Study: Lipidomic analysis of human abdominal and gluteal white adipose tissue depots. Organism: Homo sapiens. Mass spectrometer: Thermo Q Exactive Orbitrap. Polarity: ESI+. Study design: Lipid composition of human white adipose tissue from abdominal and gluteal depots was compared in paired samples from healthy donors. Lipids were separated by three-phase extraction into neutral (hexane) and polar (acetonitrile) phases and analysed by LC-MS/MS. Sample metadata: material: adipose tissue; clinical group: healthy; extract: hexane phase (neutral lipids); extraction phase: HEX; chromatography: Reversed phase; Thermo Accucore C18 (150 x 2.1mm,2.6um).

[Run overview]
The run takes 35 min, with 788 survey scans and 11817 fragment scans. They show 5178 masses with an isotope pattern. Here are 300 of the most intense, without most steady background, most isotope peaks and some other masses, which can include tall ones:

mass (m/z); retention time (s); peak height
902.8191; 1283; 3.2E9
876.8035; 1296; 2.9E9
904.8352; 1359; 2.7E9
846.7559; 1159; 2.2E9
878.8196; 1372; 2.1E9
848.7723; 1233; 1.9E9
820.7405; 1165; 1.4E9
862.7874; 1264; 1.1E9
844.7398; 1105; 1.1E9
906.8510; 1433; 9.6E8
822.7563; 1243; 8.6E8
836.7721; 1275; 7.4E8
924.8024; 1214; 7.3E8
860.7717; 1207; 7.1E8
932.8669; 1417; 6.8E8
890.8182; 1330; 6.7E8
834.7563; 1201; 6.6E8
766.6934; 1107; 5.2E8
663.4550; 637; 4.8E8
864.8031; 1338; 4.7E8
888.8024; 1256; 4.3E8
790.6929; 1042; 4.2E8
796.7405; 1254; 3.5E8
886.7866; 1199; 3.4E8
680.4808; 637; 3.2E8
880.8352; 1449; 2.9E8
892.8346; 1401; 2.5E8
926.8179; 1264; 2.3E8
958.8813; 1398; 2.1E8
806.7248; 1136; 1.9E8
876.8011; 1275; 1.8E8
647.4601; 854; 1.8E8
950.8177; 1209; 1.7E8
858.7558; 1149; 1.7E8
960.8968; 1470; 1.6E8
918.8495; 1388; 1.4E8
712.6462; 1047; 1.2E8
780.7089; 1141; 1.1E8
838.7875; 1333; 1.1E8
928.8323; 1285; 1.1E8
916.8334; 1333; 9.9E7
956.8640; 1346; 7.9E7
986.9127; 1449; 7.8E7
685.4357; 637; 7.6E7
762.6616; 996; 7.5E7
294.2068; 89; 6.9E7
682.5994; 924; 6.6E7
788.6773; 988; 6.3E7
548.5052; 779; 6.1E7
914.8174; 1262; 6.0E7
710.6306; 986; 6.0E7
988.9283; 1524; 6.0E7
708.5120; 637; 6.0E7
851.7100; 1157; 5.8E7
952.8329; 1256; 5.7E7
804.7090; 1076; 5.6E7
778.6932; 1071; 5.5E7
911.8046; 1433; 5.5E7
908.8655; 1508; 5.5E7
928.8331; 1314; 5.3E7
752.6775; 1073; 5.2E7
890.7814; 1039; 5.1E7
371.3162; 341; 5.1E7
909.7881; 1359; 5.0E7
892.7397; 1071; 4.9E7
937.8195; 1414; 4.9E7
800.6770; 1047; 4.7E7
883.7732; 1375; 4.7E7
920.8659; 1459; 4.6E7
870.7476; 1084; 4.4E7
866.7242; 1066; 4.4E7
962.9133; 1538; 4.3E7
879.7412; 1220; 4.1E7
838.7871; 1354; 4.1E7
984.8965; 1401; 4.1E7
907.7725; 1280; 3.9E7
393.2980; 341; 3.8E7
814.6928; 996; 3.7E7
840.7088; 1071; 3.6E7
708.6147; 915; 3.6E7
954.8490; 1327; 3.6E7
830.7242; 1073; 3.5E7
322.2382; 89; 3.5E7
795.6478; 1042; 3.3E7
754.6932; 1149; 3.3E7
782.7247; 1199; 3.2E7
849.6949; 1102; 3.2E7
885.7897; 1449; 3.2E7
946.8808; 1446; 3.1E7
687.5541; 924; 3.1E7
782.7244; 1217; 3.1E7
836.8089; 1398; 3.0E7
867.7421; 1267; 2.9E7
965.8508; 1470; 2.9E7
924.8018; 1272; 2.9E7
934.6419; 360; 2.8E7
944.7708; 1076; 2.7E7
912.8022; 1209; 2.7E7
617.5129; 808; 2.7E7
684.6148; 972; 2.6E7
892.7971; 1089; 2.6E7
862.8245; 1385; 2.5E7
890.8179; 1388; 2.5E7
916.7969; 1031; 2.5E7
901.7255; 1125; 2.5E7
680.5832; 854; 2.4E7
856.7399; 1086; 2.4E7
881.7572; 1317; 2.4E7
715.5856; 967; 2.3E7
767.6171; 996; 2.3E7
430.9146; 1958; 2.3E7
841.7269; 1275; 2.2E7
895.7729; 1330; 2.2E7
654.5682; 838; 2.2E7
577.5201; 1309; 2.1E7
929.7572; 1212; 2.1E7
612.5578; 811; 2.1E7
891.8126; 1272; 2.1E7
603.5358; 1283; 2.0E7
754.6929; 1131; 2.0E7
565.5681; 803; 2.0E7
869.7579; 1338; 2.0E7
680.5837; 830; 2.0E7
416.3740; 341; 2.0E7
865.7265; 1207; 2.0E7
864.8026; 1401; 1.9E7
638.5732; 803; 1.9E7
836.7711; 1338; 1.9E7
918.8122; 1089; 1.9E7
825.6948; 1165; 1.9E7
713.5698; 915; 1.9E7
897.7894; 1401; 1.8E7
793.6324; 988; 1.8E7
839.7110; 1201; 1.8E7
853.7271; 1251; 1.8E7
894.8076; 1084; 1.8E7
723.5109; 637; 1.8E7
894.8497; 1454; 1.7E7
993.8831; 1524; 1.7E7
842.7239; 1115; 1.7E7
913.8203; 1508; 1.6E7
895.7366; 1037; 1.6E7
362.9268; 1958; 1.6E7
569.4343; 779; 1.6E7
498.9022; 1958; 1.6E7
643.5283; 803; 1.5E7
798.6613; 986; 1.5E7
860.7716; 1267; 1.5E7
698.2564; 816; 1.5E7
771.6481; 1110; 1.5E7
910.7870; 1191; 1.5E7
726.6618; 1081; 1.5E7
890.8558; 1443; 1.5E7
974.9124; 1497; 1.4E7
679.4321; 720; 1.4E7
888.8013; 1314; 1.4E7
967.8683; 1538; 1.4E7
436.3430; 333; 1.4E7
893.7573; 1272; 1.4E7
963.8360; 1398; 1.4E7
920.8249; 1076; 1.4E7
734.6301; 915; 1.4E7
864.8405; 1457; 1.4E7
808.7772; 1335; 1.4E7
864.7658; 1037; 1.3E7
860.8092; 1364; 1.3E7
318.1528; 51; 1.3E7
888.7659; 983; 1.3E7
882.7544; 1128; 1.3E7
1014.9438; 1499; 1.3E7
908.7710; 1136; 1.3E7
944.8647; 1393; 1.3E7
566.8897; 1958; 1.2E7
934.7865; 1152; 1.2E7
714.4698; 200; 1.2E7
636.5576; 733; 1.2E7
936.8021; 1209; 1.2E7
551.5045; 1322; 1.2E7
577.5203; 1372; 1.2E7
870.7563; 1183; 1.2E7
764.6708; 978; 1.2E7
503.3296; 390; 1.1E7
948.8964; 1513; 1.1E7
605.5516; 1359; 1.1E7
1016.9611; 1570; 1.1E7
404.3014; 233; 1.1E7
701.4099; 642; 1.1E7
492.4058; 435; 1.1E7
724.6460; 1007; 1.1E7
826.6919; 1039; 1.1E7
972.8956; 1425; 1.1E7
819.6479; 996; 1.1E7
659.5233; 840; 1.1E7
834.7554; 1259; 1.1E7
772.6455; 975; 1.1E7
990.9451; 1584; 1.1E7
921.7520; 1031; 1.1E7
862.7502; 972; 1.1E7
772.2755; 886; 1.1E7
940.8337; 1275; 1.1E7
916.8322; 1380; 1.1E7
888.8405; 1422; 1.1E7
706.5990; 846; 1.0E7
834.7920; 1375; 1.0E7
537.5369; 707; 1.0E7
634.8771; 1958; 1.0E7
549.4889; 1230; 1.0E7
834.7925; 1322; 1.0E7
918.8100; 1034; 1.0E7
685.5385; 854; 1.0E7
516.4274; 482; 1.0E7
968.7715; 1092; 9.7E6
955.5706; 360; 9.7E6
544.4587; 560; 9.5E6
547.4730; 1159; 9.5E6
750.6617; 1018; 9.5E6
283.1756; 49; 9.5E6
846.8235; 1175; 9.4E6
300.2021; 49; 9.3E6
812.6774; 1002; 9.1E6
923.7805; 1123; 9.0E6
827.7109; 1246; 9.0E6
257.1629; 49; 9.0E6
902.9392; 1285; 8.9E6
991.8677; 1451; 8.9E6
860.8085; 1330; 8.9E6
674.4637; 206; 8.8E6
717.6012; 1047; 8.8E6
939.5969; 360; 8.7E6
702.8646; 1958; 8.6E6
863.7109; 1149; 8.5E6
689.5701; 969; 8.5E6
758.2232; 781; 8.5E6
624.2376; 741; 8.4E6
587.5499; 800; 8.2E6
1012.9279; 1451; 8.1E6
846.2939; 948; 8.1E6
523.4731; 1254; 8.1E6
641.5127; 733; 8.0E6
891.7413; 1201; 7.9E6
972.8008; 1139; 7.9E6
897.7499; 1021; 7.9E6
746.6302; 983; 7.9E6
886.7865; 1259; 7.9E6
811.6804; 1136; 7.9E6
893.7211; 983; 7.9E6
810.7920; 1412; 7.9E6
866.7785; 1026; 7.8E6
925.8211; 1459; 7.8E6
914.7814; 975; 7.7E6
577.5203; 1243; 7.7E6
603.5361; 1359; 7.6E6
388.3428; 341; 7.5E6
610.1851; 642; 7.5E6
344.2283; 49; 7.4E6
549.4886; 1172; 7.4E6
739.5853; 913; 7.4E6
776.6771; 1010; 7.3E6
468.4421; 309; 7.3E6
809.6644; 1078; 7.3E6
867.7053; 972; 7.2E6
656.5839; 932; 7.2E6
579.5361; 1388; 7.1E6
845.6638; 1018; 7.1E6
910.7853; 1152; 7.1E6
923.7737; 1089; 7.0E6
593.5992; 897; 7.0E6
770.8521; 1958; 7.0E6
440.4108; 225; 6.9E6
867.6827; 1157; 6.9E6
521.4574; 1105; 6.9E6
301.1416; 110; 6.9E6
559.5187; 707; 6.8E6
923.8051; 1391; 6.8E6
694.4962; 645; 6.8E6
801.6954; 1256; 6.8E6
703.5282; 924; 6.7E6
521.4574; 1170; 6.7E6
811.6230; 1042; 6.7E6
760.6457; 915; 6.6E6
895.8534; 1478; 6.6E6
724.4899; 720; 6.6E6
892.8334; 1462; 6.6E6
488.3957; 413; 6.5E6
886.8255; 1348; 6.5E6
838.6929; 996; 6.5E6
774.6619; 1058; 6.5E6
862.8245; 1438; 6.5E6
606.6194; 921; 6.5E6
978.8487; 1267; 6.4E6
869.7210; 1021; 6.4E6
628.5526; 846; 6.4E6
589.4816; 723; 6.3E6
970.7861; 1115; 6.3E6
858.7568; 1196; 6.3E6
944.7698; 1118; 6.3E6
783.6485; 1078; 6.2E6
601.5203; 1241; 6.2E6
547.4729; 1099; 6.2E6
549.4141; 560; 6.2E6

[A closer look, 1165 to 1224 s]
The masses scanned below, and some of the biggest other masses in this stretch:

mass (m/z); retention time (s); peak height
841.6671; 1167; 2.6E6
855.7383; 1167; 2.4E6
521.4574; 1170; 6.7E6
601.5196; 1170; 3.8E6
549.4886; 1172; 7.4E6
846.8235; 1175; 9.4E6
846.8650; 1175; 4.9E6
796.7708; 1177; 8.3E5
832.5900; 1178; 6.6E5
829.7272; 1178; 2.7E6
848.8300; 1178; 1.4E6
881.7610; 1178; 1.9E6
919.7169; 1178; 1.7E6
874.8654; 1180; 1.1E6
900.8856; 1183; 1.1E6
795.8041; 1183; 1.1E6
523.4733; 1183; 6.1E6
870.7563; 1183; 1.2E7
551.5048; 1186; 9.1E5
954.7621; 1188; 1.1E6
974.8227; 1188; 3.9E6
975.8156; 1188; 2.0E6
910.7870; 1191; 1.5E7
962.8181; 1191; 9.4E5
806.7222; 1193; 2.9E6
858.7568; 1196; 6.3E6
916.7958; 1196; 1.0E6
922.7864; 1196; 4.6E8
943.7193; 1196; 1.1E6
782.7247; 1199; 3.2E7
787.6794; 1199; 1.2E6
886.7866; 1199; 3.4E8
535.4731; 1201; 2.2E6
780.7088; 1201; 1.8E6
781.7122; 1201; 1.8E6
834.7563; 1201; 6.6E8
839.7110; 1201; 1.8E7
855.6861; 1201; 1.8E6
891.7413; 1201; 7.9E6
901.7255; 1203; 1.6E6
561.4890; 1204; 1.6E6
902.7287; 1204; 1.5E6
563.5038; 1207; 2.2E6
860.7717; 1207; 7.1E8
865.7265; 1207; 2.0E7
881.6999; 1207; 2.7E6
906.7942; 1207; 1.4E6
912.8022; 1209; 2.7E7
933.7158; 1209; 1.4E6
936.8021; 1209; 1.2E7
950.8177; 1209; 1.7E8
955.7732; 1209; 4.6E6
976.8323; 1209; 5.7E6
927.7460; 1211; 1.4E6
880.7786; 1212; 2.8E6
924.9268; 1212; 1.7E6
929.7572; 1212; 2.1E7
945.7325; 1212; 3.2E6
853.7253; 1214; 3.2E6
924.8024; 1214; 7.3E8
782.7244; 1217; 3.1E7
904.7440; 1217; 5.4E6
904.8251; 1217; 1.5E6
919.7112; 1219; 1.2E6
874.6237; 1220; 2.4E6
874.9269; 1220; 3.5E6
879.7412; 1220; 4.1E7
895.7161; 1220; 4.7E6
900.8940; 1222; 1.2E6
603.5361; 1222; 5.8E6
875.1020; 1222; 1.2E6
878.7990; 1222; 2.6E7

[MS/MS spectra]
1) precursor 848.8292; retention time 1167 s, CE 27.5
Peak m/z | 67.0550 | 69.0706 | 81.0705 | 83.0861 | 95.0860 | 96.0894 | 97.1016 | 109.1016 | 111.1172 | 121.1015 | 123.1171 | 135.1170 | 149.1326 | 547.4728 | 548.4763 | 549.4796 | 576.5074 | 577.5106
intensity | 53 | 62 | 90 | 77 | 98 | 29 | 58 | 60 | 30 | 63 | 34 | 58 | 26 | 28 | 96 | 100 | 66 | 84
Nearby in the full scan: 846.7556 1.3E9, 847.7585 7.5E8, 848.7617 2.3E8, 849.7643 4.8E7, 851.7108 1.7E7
Low-mass fragments fit 111.1172 C8H15+, 109.1016 C8H13+, 97.1016 C7H13+, 95.0860 C7H11+, 83.0861 C6H11+, 81.0705 C6H9+, 69.0706 C5H9+, 67.0550 C5H7+. The spectrum may be mixed.

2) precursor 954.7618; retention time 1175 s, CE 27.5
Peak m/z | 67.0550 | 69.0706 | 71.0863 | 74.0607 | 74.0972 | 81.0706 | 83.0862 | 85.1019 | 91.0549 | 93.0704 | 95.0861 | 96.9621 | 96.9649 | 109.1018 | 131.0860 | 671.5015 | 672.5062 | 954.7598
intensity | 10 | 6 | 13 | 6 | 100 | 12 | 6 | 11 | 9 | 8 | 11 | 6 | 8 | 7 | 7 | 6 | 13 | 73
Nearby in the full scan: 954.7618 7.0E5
Ion formula probably C61H102NaO6+. What was isolated is the M+1 isotope of that ion.

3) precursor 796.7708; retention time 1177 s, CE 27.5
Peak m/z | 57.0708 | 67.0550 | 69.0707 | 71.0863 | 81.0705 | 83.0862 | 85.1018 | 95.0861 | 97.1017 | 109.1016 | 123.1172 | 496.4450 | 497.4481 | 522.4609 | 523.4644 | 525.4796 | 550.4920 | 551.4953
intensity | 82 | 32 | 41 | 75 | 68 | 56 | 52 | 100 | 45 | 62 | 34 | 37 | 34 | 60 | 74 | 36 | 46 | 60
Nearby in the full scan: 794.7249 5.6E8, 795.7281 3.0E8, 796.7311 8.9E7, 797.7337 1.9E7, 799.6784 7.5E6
Low-mass fragments fit 109.1016 C8H13+, 97.1017 C7H13+, 95.0861 C7H11+, 85.1018 C6H13+, 83.0862 C6H11+, 81.0705 C6H9+, 71.0863 C5H11+, 69.0707 C5H9+, 67.0550 C5H7+, 57.0708 C4H9+. The spectrum may be mixed.

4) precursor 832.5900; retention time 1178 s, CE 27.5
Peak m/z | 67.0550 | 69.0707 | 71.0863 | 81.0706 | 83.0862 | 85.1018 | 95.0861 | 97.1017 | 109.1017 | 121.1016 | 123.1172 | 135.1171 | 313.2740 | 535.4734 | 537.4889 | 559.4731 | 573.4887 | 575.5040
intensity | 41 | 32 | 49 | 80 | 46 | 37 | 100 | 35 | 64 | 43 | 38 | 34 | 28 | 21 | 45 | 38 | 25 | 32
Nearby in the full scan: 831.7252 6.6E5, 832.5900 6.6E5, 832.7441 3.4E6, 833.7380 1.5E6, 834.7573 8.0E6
Low-mass fragments fit 109.1017 C8H13+, 97.1017 C7H13+, 95.0861 C7H11+, 85.1018 C6H13+, 83.0862 C6H11+, 81.0706 C6H9+, 71.0863 C5H11+, 69.0707 C5H9+, 67.0550 C5H7+. The spectrum may be mixed.

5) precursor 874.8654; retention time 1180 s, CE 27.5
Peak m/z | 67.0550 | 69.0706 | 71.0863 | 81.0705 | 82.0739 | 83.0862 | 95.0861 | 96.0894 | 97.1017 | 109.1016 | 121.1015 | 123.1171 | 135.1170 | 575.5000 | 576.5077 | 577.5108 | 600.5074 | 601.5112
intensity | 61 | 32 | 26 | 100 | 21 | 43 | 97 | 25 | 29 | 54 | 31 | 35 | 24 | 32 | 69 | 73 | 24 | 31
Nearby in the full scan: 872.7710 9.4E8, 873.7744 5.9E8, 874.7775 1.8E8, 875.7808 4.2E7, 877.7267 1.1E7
Low-mass fragments fit 109.1016 C8H13+, 97.1017 C7H13+, 95.0861 C7H11+, 83.0862 C6H11+, 81.0705 C6H9+, 71.0863 C5H11+, 69.0706 C5H9+, 67.0550 C5H7+. The spectrum may be mixed.

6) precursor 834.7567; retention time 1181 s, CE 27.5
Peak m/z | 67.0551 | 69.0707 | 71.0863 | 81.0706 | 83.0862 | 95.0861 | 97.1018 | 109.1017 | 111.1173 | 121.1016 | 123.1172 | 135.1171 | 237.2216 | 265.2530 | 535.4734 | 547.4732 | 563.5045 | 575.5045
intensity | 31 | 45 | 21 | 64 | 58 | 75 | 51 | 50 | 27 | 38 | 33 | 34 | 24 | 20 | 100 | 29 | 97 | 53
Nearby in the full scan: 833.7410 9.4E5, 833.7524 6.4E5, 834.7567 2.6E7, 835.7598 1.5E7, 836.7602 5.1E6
Level 3: TG 49:2 | C52H96O6 | [M+NH4]+.
Fragment ions: m/z 575.5045 C37H67O4+; m/z 563.5045 C36H67O4+; m/z 547.4732 C35H63O4+; m/z 535.4734 C34H63O4+; m/z 265.2530 C18H33O+; m/z 237.2216 C16H29O+; m/z 111.1173 C8H15+; m/z 109.1017 C8H13+; m/z 97.1018 C7H13+; m/z 95.0861 C7H11+; m/z 83.0862 C6H11+; m/z 81.0706 C6H9+; m/z 71.0863 C5H11+; m/z 69.0707 C5H9+; m/z 67.0551 C5H7+

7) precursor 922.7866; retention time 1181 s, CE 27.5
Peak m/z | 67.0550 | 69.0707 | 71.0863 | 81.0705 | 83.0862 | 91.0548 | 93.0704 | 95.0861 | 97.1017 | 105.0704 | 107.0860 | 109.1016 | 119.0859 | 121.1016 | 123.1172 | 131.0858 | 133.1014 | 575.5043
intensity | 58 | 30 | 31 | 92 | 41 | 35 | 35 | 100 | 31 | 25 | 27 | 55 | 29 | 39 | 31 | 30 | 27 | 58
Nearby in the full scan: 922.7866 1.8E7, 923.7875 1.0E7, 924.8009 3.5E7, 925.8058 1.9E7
Lipid: TG 56:7 (C59H100O6, [M+NH4]+).
Fragment ions: m/z 575.5043 C37H67O4+; m/z 133.1014 C10H13+; m/z 131.0858 C10H11+; m/z 119.0859 C9H11+; m/z 109.1016 C8H13+; m/z 107.0860 C8H11+; m/z 105.0704 C8H9+; m/z 97.1017 C7H13+; m/z 95.0861 C7H11+; m/z 93.0704 C7H9+; m/z 91.0548 C7H7+; m/z 83.0862 C6H11+; m/z 81.0705 C6H9+; m/z 71.0863 C5H11+; m/z 69.0707 C5H9+; m/z 67.0550 C5H7+

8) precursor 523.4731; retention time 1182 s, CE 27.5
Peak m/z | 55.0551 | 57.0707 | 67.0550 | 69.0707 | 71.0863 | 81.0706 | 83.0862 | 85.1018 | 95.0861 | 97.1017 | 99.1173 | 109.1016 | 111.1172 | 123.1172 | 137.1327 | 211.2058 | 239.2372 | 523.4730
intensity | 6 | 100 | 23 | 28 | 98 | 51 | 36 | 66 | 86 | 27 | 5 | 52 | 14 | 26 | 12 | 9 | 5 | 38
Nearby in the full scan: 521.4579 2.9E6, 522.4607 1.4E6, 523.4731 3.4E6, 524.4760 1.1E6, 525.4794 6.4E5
Ion formula C33H63O4+; adduct and structure open. Estimated probability 1.00.
Fragment ions: m/z 523.4730 precursor; m/z 239.2372 C16H31O+; m/z 211.2058 C14H27O+; m/z 111.1172 C8H15+; m/z 109.1016 C8H13+; m/z 99.1173 C7H15+; m/z 97.1017 C7H13+; m/z 95.0861 C7H11+; m/z 85.1018 C6H13+; m/z 83.0862 C6H11+; m/z 81.0706 C6H9+; m/z 71.0863 C5H11+; m/z 69.0707 C5H9+; m/z 67.0550 C5H7+; m/z 57.0707 C4H9+; m/z 55.0551 C4H7+

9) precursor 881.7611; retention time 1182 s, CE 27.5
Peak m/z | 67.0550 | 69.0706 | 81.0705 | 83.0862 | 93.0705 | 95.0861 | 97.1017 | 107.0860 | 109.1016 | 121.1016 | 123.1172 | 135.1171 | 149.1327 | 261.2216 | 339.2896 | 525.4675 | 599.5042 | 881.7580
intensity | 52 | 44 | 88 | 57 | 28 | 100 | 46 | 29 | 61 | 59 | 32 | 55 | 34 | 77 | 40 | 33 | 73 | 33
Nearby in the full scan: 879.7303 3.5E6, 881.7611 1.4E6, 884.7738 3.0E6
Ion formula probably C57H101O6+.
Fragment ions: m/z 881.7580 precursor; m/z 599.5042 C39H67O4+; m/z 525.4675 C36H61O2+; m/z 261.2216 C18H29O+; m/z 109.1016 C8H13+; m/z 107.0860 C8H11+; m/z 97.1017 C7H13+; m/z 95.0861 C7H11+; m/z 93.0705 C7H9+; m/z 83.0862 C6H11+; m/z 81.0705 C6H9+; m/z 69.0706 C5H9+; m/z 67.0550 C5H7+

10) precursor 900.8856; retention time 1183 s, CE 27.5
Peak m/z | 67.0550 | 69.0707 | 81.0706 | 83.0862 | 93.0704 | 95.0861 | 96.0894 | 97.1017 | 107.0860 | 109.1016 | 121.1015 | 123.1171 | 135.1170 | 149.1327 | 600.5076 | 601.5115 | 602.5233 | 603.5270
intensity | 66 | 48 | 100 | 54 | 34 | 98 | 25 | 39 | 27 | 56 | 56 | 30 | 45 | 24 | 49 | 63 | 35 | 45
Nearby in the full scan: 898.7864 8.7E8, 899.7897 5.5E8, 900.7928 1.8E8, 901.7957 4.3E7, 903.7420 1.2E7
Low-mass fragments fit 109.1016 C8H13+, 107.0860 C8H11+, 97.1017 C7H13+, 95.0861 C7H11+, 93.0704 C7H9+, 83.0862 C6H11+, 81.0706 C6H9+, 69.0707 C5H9+, 67.0550 C5H7+. The spectrum may be mixed.

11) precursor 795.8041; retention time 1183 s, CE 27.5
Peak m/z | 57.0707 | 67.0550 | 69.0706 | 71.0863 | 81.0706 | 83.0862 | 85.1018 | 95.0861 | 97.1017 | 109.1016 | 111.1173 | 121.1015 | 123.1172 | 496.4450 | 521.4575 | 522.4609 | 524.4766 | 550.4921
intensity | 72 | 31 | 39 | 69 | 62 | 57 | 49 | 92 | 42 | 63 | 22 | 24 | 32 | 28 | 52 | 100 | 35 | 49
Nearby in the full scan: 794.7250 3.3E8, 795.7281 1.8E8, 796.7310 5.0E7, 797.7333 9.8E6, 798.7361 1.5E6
Low-mass fragments fit 111.1173 C8H15+, 109.1016 C8H13+, 97.1017 C7H13+, 95.0861 C7H11+, 85.1018 C6H13+, 83.0862 C6H11+, 81.0706 C6H9+, 71.0863 C5H11+, 69.0706 C5H9+, 67.0550 C5H7+, 57.0707 C4H9+. The spectrum may be mixed.

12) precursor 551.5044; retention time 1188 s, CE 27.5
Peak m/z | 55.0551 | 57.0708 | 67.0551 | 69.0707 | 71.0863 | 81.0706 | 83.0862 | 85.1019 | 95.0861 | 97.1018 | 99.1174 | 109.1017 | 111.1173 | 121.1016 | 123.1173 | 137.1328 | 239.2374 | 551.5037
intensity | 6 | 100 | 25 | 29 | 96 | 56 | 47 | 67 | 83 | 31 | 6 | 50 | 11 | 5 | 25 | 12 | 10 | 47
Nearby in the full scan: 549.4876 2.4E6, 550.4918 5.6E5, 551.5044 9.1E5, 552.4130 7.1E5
Ion formula C35H67O4+; adduct and structure open. Estimated probability 1.00.
Fragment ions: m/z 551.5037 precursor; m/z 239.2374 C16H31O+; m/z 111.1173 C8H15+; m/z 109.1017 C8H13+; m/z 99.1174 C7H15+; m/z 97.1018 C7H13+; m/z 95.0861 C7H11+; m/z 85.1019 C6H13+; m/z 83.0862 C6H11+; m/z 81.0706 C6H9+; m/z 71.0863 C5H11+; m/z 69.0707 C5H9+; m/z 67.0551 C5H7+; m/z 57.0708 C4H9+; m/z 55.0551 C4H7+

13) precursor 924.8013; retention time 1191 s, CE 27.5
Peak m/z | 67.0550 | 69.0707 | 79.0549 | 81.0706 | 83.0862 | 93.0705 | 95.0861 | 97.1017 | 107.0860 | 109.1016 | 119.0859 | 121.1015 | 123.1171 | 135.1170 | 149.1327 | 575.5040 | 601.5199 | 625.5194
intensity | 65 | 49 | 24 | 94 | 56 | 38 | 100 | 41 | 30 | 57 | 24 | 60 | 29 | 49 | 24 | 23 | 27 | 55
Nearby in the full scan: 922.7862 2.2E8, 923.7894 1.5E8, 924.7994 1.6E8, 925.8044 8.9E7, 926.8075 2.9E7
[M+NH4]+ of TG 56:6, C59H102O6 (rule-based lipid annotation).
Fragment ions: m/z 601.5199 C39H69O4+; m/z 119.0859 C9H11+; m/z 109.1016 C8H13+; m/z 107.0860 C8H11+; m/z 97.1017 C7H13+; m/z 95.0861 C7H11+; m/z 93.0705 C7H9+; m/z 83.0862 C6H11+; m/z 81.0706 C6H9+; m/z 79.0549 C6H7+; m/z 69.0707 C5H9+; m/z 67.0550 C5H7+

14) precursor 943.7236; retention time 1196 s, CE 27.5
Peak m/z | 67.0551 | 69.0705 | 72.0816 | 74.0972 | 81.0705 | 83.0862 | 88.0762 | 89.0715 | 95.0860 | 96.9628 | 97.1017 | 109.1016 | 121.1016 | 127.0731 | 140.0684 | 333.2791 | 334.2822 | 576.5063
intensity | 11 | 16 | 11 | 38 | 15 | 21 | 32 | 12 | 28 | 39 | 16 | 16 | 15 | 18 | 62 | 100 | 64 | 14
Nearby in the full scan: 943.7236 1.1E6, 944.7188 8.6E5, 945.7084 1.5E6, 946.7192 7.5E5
This mass peaks at the same time as that of scan 7, and the two masses fit one molecule, C59H100O6, as [M+NH4]+ there and [M+K]+ here. From this scan alone: Low-mass fragments fit 109.1016 C8H13+, 97.1017 C7H13+, 95.0860 C7H11+, 89.0715 C3H9N2O+, 88.0762 C4H10NO+, 83.0862 C6H11+, 81.0705 C6H9+, 74.0972 C4H12N+, 72.0816 C4H10N+, 69.0705 C5H9+, 67.0551 C5H7+.

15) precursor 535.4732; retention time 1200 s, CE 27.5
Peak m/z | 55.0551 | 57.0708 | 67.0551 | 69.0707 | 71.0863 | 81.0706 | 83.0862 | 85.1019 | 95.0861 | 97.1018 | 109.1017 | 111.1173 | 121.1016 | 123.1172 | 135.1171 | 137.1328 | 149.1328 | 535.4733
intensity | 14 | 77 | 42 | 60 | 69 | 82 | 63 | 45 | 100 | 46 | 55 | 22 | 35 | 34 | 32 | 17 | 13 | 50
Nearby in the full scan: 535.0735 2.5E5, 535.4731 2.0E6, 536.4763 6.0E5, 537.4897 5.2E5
This mass peaks at the same time as that of scan 6, which has this ion among its fragments, so it may be a piece broken off in the ion source. Going by this scan only: Ion formula C34H63O4+; adduct and structure open. Estimated probability 1.00.
Fragment ions: m/z 535.4733 precursor; m/z 111.1173 C8H15+; m/z 109.1017 C8H13+; m/z 97.1018 C7H13+; m/z 95.0861 C7H11+; m/z 85.1019 C6H13+; m/z 83.0862 C6H11+; m/z 81.0706 C6H9+; m/z 71.0863 C5H11+; m/z 69.0707 C5H9+; m/z 67.0551 C5H7+; m/z 57.0708 C4H9+; m/z 55.0551 C4H7+

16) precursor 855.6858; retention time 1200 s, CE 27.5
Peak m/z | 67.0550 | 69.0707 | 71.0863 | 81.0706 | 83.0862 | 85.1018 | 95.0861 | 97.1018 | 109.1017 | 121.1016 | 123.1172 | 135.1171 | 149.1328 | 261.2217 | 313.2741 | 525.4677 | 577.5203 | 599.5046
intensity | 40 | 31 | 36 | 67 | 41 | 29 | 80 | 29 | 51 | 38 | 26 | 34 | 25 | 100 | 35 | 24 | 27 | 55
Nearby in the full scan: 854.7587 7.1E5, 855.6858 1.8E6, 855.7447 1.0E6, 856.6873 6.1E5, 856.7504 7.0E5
This mass peaks at the same time as that of scan 6, and the two masses fit one molecule, C52H96O6, as [M+NH4]+ there and [M+K]+ here. The ion is then C52H96KO6+.
Fragment ions: m/z 599.5046 C39H67O4+; m/z 577.5203 C37H69O4+; m/z 525.4677 C36H61O2+; m/z 261.2217 C18H29O+; m/z 109.1017 C8H13+; m/z 97.1018 C7H13+; m/z 95.0861 C7H11+; m/z 85.1018 C6H13+; m/z 83.0862 C6H11+; m/z 81.0706 C6H9+; m/z 71.0863 C5H11+; m/z 69.0707 C5H9+; m/z 67.0550 C5H7+

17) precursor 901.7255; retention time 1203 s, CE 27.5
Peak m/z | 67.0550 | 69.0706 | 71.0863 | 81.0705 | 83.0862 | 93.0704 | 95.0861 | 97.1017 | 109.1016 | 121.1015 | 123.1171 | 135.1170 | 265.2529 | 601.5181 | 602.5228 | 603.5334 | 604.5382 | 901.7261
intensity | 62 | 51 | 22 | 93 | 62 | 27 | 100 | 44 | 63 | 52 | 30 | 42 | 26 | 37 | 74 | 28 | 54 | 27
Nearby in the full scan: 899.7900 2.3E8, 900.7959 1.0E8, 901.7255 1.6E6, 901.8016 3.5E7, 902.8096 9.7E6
Ion formula probably C57H98NaO6+.
Fragment ions: m/z 901.7261 precursor; m/z 603.5334 C37H72NaO4+; m/z 601.5181 C37H70NaO4+; m/z 265.2529 C18H33O+; m/z 109.1016 C8H13+; m/z 97.1017 C7H13+; m/z 95.0861 C7H11+; m/z 93.0704 C7H9+; m/z 83.0862 C6H11+; m/z 81.0705 C6H9+; m/z 71.0863 C5H11+; m/z 69.0706 C5H9+; m/z 67.0550 C5H7+

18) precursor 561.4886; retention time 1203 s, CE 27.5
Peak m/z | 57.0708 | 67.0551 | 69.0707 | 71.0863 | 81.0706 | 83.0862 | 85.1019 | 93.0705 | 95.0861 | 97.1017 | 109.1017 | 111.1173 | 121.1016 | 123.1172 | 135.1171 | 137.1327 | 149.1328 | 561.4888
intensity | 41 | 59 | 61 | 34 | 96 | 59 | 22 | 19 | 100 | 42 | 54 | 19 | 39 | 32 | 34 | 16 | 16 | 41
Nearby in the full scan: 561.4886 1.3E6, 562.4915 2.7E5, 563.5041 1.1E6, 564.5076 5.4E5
Ion formula C36H65O4+; adduct and structure open. Estimated probability 1.00.
Fragment ions: m/z 561.4888 precursor; m/z 111.1173 C8H15+; m/z 109.1017 C8H13+; m/z 97.1017 C7H13+; m/z 95.0861 C7H11+; m/z 93.0705 C7H9+; m/z 85.1019 C6H13+; m/z 83.0862 C6H11+; m/z 81.0706 C6H9+; m/z 71.0863 C5H11+; m/z 69.0707 C5H9+; m/z 67.0551 C5H7+; m/z 57.0708 C4H9+

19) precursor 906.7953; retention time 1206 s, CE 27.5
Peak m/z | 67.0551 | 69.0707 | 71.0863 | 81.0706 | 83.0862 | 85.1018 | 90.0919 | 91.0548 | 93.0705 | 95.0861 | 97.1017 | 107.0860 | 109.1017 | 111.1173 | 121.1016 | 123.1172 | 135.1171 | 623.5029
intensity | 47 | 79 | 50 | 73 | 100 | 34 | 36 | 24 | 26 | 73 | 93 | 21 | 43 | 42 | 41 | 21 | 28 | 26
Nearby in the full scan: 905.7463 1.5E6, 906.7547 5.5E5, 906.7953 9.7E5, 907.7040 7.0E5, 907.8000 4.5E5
Ion formula probably C59H104NO5+. Another ion of the same compound would help confirm this. Estimated probability 0.87.
Fragment ions: m/z 111.1173 C8H15+; m/z 109.1017 C8H13+; m/z 107.0860 C8H11+; m/z 97.1017 C7H13+; m/z 95.0861 C7H11+; m/z 93.0705 C7H9+; m/z 91.0548 C7H7+; m/z 90.0919 C4H12NO+; m/z 85.1018 C6H13+; m/z 83.0862 C6H11+; m/z 81.0706 C6H9+; m/z 71.0863 C5H11+; m/z 69.0707 C5H9+; m/z 67.0551 C5H7+

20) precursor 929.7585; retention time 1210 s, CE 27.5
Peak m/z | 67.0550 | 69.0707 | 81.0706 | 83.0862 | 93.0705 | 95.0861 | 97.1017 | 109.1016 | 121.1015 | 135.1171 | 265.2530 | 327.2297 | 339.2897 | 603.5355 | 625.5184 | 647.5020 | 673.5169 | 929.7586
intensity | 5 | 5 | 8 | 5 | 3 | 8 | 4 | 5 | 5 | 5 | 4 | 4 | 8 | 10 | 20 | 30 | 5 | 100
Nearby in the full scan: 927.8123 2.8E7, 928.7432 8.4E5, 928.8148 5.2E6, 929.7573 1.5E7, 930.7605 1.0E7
This mass peaks at the same time as that of scan 13, and together they fit one molecule, C59H102O6, as [M+NH4]+ there and [M+Na]+ here. The ion is then C59H102NaO6+.
Fragment ions: m/z 929.7586 precursor; m/z 647.5020 C41H68NaO4+; m/z 625.5184 C39H70NaO4+; m/z 339.2897 C19H40NaO3+; m/z 265.2530 C18H33O+; m/z 109.1016 C8H13+; m/z 97.1017 C7H13+; m/z 95.0861 C7H11+; m/z 93.0705 C7H9+; m/z 83.0862 C6H11+; m/z 81.0706 C6H9+; m/z 69.0707 C5H9+; m/z 67.0550 C5H7+

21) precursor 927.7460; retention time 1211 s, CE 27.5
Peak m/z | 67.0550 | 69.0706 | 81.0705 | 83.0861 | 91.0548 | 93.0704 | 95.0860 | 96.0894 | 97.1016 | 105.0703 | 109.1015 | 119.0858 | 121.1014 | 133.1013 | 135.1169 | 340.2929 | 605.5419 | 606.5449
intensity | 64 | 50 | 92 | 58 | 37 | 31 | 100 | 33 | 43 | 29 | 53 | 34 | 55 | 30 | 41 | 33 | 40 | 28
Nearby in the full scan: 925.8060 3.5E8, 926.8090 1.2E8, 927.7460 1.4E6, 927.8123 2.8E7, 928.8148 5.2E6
Ion formula probably C59H100NaO6+. The spectrum may be mixed.
Fragment ions: m/z 133.1013 C10H13+; m/z 119.0858 C9H11+; m/z 109.1015 C8H13+; m/z 105.0703 C8H9+; m/z 97.1016 C7H13+; m/z 95.0860 C7H11+; m/z 93.0704 C7H9+; m/z 91.0548 C7H7+; m/z 83.0861 C6H11+; m/z 81.0705 C6H9+; m/z 69.0706 C5H9+; m/z 67.0550 C5H7+

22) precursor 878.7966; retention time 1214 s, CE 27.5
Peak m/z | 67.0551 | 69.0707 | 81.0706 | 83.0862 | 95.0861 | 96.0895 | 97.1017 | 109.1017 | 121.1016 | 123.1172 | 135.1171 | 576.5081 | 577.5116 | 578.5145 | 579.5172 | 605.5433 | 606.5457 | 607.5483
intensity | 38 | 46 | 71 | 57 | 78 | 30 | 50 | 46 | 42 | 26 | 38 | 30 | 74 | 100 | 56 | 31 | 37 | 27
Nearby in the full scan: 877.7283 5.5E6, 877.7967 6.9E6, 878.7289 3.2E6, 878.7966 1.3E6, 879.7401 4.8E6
Low-mass fragments fit 109.1017 C8H13+, 97.1017 C7H13+, 95.0861 C7H11+, 83.0862 C6H11+, 81.0706 C6H9+, 69.0707 C5H9+, 67.0551 C5H7+. The spectrum may be mixed.

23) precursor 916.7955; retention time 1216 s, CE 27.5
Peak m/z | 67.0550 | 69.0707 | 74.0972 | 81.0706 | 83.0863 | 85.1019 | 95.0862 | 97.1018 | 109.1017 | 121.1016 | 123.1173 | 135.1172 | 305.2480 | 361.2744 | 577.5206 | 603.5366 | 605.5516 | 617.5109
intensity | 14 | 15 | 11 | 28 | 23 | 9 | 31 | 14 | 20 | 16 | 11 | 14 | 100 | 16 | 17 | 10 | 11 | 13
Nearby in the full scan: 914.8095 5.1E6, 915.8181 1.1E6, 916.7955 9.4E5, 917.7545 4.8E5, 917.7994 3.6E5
Low-mass fragments fit 109.1017 C8H13+, 97.1018 C7H13+, 95.0862 C7H11+, 85.1019 C6H13+, 83.0863 C6H11+, 81.0706 C6H9+, 74.0972 C4H12N+, 69.0707 C5H9+, 67.0550 C5H7+.

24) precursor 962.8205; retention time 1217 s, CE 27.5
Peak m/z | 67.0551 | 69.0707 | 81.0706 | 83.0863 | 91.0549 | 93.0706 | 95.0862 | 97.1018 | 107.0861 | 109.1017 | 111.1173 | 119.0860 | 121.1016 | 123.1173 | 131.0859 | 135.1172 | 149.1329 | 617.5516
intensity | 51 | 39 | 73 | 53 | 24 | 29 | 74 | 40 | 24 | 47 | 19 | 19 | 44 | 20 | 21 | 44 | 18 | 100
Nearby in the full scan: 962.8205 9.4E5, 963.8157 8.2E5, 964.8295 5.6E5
Level 3: TG 59:8 | C62H104O6 | [M+NH4]+. Sum composition; the individual chains are not resolved.
Fragment ions: m/z 617.5516 C40H73O4+; m/z 131.0859 C10H11+; m/z 119.0860 C9H11+; m/z 111.1173 C8H15+; m/z 109.1017 C8H13+; m/z 107.0861 C8H11+; m/z 97.1018 C7H13+; m/z 95.0862 C7H11+; m/z 93.0706 C7H9+; m/z 91.0549 C7H7+; m/z 83.0863 C6H11+; m/z 81.0706 C6H9+; m/z 69.0707 C5H9+; m/z 67.0551 C5H7+

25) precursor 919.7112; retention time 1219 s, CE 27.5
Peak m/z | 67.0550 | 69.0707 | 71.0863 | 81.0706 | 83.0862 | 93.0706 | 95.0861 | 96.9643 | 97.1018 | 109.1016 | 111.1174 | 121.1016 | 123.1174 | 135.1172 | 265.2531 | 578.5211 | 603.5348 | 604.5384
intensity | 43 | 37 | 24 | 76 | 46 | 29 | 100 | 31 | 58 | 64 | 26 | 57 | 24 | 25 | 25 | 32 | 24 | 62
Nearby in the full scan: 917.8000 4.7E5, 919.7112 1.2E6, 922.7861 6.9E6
Low-mass fragments fit 111.1174 C8H15+, 109.1016 C8H13+, 97.1018 C7H13+, 95.0861 C7H11+, 93.0706 C7H9+, 83.0862 C6H11+, 81.0706 C6H9+, 71.0863 C5H11+, 69.0707 C5H9+, 67.0550 C5H7+.

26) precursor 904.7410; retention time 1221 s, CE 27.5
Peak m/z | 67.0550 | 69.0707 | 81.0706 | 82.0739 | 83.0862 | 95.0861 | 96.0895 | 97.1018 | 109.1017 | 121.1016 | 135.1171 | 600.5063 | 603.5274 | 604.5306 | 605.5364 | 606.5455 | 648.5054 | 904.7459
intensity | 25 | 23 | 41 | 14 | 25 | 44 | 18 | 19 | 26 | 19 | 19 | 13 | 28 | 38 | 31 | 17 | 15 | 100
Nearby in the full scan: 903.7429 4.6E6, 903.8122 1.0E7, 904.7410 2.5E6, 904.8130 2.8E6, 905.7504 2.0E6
Low-mass fragments fit 109.1017 C8H13+, 97.1018 C7H13+, 95.0861 C7H11+, 83.0862 C6H11+, 81.0706 C6H9+, 69.0707 C5H9+, 67.0550 C5H7+. The spectrum may be mixed.

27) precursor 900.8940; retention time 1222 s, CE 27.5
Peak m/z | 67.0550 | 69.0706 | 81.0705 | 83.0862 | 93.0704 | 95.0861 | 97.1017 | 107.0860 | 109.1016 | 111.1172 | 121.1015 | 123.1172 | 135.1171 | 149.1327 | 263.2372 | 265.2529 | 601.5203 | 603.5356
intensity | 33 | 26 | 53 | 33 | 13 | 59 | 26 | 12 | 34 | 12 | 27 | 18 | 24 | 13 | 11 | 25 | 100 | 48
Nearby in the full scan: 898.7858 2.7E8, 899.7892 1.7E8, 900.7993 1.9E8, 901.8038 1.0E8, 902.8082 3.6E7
Low-mass fragments fit 111.1172 C8H15+, 109.1016 C8H13+, 107.0860 C8H11+, 97.1017 C7H13+, 95.0861 C7H11+, 93.0704 C7H9+, 83.0862 C6H11+, 81.0705 C6H9+, 69.0706 C5H9+, 67.0550 C5H7+. The spectrum may be mixed.

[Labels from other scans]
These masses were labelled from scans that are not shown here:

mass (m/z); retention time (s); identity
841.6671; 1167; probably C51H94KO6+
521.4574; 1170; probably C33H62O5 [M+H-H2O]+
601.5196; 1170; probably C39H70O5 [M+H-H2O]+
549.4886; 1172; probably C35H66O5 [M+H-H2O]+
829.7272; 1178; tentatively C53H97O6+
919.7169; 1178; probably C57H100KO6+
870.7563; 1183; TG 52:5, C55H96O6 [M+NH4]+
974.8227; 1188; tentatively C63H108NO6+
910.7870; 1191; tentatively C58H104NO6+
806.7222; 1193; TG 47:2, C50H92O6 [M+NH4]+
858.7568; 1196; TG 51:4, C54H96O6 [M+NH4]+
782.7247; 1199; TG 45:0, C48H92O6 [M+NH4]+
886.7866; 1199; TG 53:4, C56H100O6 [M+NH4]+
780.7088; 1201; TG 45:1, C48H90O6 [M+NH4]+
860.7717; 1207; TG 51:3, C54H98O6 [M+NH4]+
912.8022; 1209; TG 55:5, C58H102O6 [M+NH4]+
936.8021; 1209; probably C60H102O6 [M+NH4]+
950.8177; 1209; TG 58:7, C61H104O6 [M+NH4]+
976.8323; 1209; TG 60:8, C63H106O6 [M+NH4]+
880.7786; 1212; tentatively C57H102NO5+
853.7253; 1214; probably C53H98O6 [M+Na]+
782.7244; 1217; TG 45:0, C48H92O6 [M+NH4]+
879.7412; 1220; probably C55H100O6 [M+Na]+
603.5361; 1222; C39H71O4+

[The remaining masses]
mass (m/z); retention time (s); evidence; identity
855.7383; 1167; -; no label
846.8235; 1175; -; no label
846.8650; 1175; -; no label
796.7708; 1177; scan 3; no label
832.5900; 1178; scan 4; no label
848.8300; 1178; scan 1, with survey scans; probably an isotope peak of 846.8235
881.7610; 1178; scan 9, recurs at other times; tentatively C57H101O6+ (perhaps background, or a peak's tail)
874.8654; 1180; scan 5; no label
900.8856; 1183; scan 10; no label
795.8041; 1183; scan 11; no label
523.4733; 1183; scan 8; C33H63O4+
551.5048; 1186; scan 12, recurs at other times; C35H67O4+ (perhaps background, or a peak's tail)
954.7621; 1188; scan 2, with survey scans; probably an isotope peak of 953.7578
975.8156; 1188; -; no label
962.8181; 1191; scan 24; TG 59:8, C62H104O6 [M+NH4]+
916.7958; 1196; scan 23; no label
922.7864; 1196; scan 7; TG 56:7, C59H100O6 [M+NH4]+
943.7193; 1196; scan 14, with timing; probably [M+K]+ of the molecule that gives 922.7864 (TG 56:7)
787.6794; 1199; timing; probably [M+Na]+ of the molecule that gives 782.7247 (TG 45:0)
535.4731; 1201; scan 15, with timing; C34H63O4+, probably an in-source fragment of the molecule that gives 834.7563 (TG 49:2)
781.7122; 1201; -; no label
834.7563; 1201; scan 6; TG 49:2, C52H96O6 [M+NH4]+
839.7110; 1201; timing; probably [M+Na]+ of the molecule that gives 834.7563 (TG 49:2)
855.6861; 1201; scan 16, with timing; probably [M+K]+ of the molecule that gives 834.7563 (TG 49:2)
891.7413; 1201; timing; probably [M+Na]+ of the molecule that gives 886.7866 (TG 53:4)
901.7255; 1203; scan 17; tentatively C57H98NaO6+
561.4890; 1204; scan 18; C36H65O4+
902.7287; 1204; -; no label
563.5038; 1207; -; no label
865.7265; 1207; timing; probably [M+Na]+ of the molecule that gives 860.7717 (TG 51:3)
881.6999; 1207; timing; probably [M+K]+ of the molecule that gives 860.7717 (TG 51:3)
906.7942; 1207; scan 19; tentatively C59H104NO5+
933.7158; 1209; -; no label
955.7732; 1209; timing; probably [M+Na]+ of the molecule that gives 950.8177 (TG 58:7)
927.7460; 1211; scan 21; tentatively C59H100NaO6+ (the spectrum may be mixed)
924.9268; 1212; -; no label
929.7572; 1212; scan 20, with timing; probably [M+Na]+ of the molecule that gives 924.8024 (TG 56:6)
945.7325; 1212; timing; probably [M+K]+ of the molecule that gives 924.8024 (TG 56:6)
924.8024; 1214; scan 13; TG 56:6, C59H102O6 [M+NH4]+
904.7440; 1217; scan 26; no label
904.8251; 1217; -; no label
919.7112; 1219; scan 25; no label
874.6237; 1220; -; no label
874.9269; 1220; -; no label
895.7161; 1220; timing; probably [M+K]+ of the molecule that gives 879.7412 (C55H100O6)
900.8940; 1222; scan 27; no label
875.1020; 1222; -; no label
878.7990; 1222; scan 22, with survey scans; probably an isotope peak of 874.7879

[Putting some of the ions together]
- At 1196 s, 2 masses probably come from one molecule, TG 56:7 (C59H100O6): 922.7864 [M+NH4]+ and 943.7193 [M+K]+.
- At 1199 s, 2 masses probably come from one molecule, TG 53:4 (C56H100O6): 886.7866 [M+NH4]+ and 891.7413 [M+Na]+.
- At 1199 s, 2 masses probably come from one molecule, TG 45:0 (C48H92O6): 782.7247 [M+NH4]+ and 787.6794 [M+Na]+.
- At 1201 s, 4 masses probably come from one molecule, TG 49:2 (C52H96O6): 834.7563 [M+NH4]+, 839.7110 [M+Na]+, 855.6861 [M+K]+ and 535.4731 fragment.
- At 1207 s, 3 masses probably come from one molecule, TG 51:3 (C54H98O6): 860.7717 [M+NH4]+, 865.7265 [M+Na]+ and 881.6999 [M+K]+.
- At 1209 s, 2 masses probably come from one molecule, TG 58:7 (C61H104O6): 950.8177 [M+NH4]+ and 955.7732 [M+Na]+.
- At 1214 s, 3 masses probably come from one molecule, TG 56:6 (C59H102O6): 924.8024 [M+NH4]+, 929.7572 [M+Na]+ and 945.7325 [M+K]+.
- At 1220 s, 2 masses probably come from one molecule, C55H100O6: 879.7412 [M+Na]+ and 895.7161 [M+K]+.